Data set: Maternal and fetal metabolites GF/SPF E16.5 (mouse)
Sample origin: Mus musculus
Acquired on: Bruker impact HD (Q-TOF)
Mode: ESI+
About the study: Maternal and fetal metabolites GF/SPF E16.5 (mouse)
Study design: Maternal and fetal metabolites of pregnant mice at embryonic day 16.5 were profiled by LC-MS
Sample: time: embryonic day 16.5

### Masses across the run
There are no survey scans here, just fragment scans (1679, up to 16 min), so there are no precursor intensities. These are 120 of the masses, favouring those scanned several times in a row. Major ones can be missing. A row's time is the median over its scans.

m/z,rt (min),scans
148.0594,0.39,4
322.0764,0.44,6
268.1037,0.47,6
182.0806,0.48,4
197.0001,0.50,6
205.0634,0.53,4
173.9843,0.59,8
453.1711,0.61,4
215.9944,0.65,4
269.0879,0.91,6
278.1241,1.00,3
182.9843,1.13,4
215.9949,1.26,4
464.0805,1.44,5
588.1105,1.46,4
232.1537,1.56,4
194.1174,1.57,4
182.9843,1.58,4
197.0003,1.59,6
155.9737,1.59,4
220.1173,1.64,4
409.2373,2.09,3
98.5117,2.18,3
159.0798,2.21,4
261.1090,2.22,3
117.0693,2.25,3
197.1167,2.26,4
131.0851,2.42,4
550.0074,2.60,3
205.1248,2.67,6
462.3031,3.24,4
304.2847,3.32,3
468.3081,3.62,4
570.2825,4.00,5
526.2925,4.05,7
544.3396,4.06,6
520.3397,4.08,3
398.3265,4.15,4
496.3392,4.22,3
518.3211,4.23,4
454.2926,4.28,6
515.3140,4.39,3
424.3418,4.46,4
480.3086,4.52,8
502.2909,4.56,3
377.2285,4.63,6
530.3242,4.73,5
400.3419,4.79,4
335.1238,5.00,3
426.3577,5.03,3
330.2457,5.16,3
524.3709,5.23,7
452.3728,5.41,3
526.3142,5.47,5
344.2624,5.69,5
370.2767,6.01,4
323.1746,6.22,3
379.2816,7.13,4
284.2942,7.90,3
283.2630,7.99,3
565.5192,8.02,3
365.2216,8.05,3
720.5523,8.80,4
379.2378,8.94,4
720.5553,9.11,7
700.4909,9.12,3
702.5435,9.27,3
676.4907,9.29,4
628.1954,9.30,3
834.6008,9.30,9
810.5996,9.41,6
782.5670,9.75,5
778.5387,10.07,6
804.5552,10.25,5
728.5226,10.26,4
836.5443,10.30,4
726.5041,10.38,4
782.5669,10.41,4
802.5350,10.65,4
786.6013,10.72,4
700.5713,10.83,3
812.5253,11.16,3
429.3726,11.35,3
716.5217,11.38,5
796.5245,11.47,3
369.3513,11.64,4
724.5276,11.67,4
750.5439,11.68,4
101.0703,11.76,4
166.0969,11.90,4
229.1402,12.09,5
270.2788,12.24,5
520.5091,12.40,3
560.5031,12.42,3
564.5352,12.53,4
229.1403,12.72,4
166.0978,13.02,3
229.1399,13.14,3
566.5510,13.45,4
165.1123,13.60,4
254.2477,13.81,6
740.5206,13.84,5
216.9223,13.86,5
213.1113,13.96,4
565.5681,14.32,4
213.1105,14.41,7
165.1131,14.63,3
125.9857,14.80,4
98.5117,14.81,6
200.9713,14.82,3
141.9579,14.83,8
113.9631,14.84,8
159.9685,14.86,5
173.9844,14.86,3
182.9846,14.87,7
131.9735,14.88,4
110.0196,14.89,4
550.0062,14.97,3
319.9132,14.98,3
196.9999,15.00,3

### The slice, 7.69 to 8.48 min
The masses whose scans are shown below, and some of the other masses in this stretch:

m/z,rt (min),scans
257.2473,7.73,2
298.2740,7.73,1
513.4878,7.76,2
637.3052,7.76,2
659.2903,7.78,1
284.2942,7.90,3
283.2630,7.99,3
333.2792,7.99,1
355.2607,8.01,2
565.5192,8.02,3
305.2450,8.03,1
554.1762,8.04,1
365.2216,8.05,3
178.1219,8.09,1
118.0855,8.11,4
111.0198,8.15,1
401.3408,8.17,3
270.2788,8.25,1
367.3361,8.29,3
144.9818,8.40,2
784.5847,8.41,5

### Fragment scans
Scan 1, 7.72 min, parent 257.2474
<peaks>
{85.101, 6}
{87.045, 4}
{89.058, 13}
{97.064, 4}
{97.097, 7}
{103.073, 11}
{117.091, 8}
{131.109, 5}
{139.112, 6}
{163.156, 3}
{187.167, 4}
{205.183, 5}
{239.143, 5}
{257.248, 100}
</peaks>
Low-mass fragments fit 117.091 C6H13O2+, 85.101 C6H13+. Formula: undetermined. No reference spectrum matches.

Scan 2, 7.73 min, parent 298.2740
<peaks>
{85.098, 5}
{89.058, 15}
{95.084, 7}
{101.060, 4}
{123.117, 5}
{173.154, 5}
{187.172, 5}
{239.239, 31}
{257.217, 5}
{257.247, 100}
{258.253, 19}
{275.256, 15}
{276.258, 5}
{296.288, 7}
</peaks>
The ion is C18H36NO2+. Another ion of the same compound would help confirm this. Confidence 0.94.
Peak assignments: 257.247 C16H33O2+ loss of C2H3N; 173.154 C10H21O2+ loss of C8H15N; 123.117 C9H15+ loss of C9H21NO2; 101.060 C5H9O2+ loss of C13H27N; 95.084 C7H11+

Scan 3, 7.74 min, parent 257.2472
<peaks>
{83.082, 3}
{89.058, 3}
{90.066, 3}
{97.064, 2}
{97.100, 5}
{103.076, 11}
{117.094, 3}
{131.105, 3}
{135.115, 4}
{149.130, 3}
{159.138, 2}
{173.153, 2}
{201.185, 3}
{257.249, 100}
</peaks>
Low-mass fragments fit 173.153 C10H21O2+, 159.138 C9H19O2+. Formula: undetermined. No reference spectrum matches.

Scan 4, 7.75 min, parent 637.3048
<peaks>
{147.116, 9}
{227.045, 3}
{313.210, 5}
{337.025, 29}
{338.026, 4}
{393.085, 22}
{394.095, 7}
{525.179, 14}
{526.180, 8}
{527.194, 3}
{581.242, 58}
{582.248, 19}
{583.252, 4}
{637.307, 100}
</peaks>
Best ion formula, uncertain: C33H51O8P2+. Confidence 0.58.
Possible structures for C33H50O8P2 [M+H]+ (probability): CC(C)(C)c1ccc(OP2(=O)OCC3(CO2)COP(=O)(Oc2ccc(C(C)(C)C)cc2C(C)(C)C)OC3)c(C(C)(C)C)c1 0.28; other 0.72
Peak assignments: 637.307 C33H51O8P2+ (precursor); 581.242 C29H43O8P2+ loss of C4H8; 527.194 C25H37O8P2+ loss of C8H14; 525.179 C25H35O8P2+ loss of C8H16; 393.085 C15H23O8P2+; 337.025 C18H10O5P+; 227.045 C10H12O4P+; 147.116 C11H15+

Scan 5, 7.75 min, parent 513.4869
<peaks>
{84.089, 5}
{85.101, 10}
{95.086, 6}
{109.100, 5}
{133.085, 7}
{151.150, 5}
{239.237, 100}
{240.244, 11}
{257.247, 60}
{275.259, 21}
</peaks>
The ion is C32H65O4+.

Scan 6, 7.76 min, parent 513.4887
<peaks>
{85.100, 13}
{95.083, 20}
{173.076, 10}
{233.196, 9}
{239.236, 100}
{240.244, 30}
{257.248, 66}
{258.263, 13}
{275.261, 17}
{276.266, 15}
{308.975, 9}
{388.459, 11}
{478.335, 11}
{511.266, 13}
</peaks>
The ion is C32H65O4+. A better scan would help confirm this.

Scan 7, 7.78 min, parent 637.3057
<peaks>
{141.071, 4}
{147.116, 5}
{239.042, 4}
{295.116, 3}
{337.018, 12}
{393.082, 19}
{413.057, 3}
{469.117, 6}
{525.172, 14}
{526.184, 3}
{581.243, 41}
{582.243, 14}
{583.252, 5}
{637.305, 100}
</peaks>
Neutral losses: C4H8 to 581.243. Low-mass fragments fit 147.116 C11H15+. Formula: undetermined. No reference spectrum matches.

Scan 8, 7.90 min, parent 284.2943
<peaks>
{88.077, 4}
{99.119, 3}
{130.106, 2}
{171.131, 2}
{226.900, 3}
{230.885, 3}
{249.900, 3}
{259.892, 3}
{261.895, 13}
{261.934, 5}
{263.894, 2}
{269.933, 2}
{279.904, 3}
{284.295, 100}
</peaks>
Best ion formula, uncertain: C18H38NO+.

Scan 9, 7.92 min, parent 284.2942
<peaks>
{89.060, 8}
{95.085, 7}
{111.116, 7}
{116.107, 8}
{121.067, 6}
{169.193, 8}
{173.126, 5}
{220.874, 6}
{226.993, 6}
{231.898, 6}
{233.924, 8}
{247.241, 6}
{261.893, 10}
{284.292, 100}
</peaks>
Ion C18H38NO+, likely [M+H]+ of C18H37NO; structure open.

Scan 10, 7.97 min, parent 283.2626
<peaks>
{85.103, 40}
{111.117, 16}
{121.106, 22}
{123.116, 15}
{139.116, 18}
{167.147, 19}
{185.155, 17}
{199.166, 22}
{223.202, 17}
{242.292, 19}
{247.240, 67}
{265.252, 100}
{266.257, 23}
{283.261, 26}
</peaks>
The ion is C18H35O2+. Much of the strong signal is not assigned to this ion.

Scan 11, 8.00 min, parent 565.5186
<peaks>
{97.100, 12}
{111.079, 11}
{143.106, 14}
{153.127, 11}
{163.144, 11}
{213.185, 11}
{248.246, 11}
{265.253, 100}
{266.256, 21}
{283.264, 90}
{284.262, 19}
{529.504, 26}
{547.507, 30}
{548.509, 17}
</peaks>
The ion is C36H69O4+. A better scan would help confirm this.

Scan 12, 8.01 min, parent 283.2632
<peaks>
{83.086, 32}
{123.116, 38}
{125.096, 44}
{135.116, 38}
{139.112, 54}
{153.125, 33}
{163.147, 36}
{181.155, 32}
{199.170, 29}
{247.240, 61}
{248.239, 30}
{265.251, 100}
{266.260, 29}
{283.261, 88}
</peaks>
The ion is C18H35O2+.

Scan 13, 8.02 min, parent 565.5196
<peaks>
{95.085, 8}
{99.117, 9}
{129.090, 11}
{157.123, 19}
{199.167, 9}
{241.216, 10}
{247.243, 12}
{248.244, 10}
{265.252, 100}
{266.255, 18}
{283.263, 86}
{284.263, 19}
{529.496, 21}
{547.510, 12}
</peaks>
The ion is C36H69O4+. A better scan would help confirm this.

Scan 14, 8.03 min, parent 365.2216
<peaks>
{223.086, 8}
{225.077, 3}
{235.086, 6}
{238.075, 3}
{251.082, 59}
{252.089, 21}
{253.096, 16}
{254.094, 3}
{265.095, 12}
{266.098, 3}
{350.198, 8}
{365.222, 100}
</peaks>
The ion is C23H29N2O2+.

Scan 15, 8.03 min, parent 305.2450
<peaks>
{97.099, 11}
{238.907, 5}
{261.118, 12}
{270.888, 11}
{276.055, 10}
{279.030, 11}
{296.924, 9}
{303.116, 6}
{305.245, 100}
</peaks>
The ion is C18H34NaO2+. Another ion of the same compound would help confirm this.

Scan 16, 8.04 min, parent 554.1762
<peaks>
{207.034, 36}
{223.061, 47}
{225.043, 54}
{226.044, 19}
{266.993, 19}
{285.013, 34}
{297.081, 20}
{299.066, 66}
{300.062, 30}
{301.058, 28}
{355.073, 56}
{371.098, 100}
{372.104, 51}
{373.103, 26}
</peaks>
Formula: undetermined. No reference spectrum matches.

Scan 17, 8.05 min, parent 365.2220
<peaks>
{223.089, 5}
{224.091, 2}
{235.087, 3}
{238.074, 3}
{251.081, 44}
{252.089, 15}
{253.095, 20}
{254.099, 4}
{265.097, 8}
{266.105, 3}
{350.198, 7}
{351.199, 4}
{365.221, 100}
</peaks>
[M+H]+ of C23H28N2O2; a weak lead is 1-(methylamino)-4-(octylamino)anthracene-9,10-dione, CCCCCCCCNc1ccc(NC)c2c1C(=O)c1ccccc1C2=O or something close to it. Confidence 0.52.
Possible structures for C23H28N2O2 [M+H]+ (probability): 1-(methylamino)-4-(octylamino)anthracene-9,10-dione, CCCCCCCCNc1ccc(NC)c2c1C(=O)c1ccccc1C2=O 0.28; 1-(2-ethylhexylamino)-4-(methylamino)anthracene-9,10-dione, CCCCC(CC)CNc1ccc(NC)c2c1C(=O)c1ccccc1C2=O 0.20; other 0.52
Peak assignments: 365.221 C23H29N2O2+ (precursor); 350.198 C22H26N2O2+•; 265.097 C16H13N2O2+ loss of C7H16; 252.089 C15H12N2O2+•; 251.081 C15H11N2O2+ loss of C8H18; 235.087 C15H11N2O+ loss of C8H18O

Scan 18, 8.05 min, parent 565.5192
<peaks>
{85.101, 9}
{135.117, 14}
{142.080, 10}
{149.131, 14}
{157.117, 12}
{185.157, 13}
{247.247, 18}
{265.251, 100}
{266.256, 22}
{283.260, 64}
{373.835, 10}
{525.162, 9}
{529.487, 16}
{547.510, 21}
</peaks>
The ion is C36H69O4+. Much of the strong signal is not assigned to this ion.

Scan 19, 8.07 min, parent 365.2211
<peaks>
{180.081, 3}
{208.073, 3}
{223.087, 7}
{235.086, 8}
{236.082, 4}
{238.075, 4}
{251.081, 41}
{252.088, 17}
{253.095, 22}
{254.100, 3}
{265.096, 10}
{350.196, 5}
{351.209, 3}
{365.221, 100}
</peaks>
[M+H]+ of C23H28N2O2; a weak lead is 1-(methylamino)-4-(octylamino)anthracene-9,10-dione, CCCCCCCCNc1ccc(NC)c2c1C(=O)c1ccccc1C2=O or something close to it. Confidence 0.52. Likely class: Anthracenes.
Possible structures for C23H28N2O2 [M+H]+ (probability): 1-(methylamino)-4-(octylamino)anthracene-9,10-dione, CCCCCCCCNc1ccc(NC)c2c1C(=O)c1ccccc1C2=O 0.28; 1-(2-ethylhexylamino)-4-(methylamino)anthracene-9,10-dione, CCCCC(CC)CNc1ccc(NC)c2c1C(=O)c1ccccc1C2=O 0.20; other 0.52
Peak assignments: 365.221 C23H29N2O2+ (precursor); 350.196 C22H26N2O2+•; 265.096 C16H13N2O2+ loss of C7H16; 253.095 C15H13N2O2+ loss of C8H16; 252.088 C15H12N2O2+•; 251.081 C15H11N2O2+ loss of C8H18; 235.086 C15H11N2O+ loss of C8H18O; 180.081 C13H10N+ loss of C10H19NO2

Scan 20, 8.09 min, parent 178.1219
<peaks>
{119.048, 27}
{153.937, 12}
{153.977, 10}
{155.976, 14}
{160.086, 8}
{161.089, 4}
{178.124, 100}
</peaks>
Neutral losses: C3H9N to 119.048. Formula: undetermined. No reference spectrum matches.

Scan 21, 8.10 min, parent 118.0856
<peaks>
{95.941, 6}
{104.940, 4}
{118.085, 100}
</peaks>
Best ion formula, uncertain: C5H12NO2+. A better scan would help confirm this.

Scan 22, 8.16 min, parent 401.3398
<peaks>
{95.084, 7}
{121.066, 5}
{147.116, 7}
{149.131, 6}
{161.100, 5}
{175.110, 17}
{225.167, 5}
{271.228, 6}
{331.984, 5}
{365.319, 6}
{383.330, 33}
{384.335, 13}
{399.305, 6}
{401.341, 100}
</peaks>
Best ion formula, uncertain: C27H45O2+.

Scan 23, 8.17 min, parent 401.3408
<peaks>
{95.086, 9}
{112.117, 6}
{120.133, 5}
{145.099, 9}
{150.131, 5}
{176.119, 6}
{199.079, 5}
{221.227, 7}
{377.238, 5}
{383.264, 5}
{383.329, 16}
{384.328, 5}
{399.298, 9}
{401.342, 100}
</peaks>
The ion is C27H45O2+.

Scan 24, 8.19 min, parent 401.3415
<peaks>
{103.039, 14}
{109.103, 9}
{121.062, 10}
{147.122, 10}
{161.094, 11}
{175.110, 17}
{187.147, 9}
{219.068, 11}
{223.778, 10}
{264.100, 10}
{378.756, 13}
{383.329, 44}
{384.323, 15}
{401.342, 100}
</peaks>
Ion C27H45O2+, likely [M+H]+ of C27H44O2; structure open.

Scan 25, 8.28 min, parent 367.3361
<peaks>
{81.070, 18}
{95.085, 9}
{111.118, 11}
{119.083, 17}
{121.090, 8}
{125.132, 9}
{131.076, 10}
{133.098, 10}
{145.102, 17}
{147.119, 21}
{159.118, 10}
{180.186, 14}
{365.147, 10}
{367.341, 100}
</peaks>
Low-mass fragments fit 125.132 C9H17+, 95.085 C7H11+. Formula: undetermined. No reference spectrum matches.

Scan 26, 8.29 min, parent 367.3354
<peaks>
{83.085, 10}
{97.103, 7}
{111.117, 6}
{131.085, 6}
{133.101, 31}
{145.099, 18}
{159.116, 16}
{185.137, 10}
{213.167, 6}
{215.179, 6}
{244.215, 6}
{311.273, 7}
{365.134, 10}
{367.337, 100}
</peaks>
Neutral losses: C4H8 to 311.273. Low-mass fragments fit 159.116 C12H15+, 133.101 C10H13+, 131.085 C10H11+, 83.085 C6H11+. Formula: undetermined. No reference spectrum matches.

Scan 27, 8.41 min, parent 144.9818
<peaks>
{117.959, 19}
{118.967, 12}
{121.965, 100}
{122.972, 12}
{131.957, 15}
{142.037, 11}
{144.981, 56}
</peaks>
Likely inorganic or metal-containing ion. Confidence 0.80.

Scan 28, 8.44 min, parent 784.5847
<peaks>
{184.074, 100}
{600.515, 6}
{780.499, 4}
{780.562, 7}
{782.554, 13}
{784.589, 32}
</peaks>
The ion is C44H83NO8P+.

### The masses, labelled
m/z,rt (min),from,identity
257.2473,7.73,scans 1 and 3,not assigned
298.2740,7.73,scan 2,probably C18H36NO2+
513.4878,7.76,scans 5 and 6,probably C32H65O4+
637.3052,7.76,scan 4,tentatively C33H51O8P2+
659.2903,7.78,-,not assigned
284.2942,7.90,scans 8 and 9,probably C18H37NO [M+H]+
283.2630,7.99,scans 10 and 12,probably C18H35O2+ (the spectrum may be mixed)
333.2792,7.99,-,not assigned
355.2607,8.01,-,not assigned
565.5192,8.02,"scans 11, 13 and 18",probably C36H69O4+
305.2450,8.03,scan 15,probably C18H34NaO2+
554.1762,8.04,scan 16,not assigned
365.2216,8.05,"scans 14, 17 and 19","tentatively 1-(methylamino)-4-(octylamino)anthracene-9,10-dione or an isomer, C23H28N2O2 [M+H]+, usually a lab contaminant"
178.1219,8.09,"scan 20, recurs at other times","not assigned (perhaps background, or a peak's tail)"
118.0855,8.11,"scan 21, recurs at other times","tentatively C5H12NO2+ (perhaps background, or a peak's tail)"
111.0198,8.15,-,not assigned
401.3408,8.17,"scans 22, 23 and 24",probably C27H44O2 [M+H]+
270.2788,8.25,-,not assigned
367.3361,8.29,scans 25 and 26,not assigned
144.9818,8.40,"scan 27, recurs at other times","probably an inorganic or metal-containing ion (perhaps background, or a peak's tail)"
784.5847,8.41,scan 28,probably C44H83NO8P+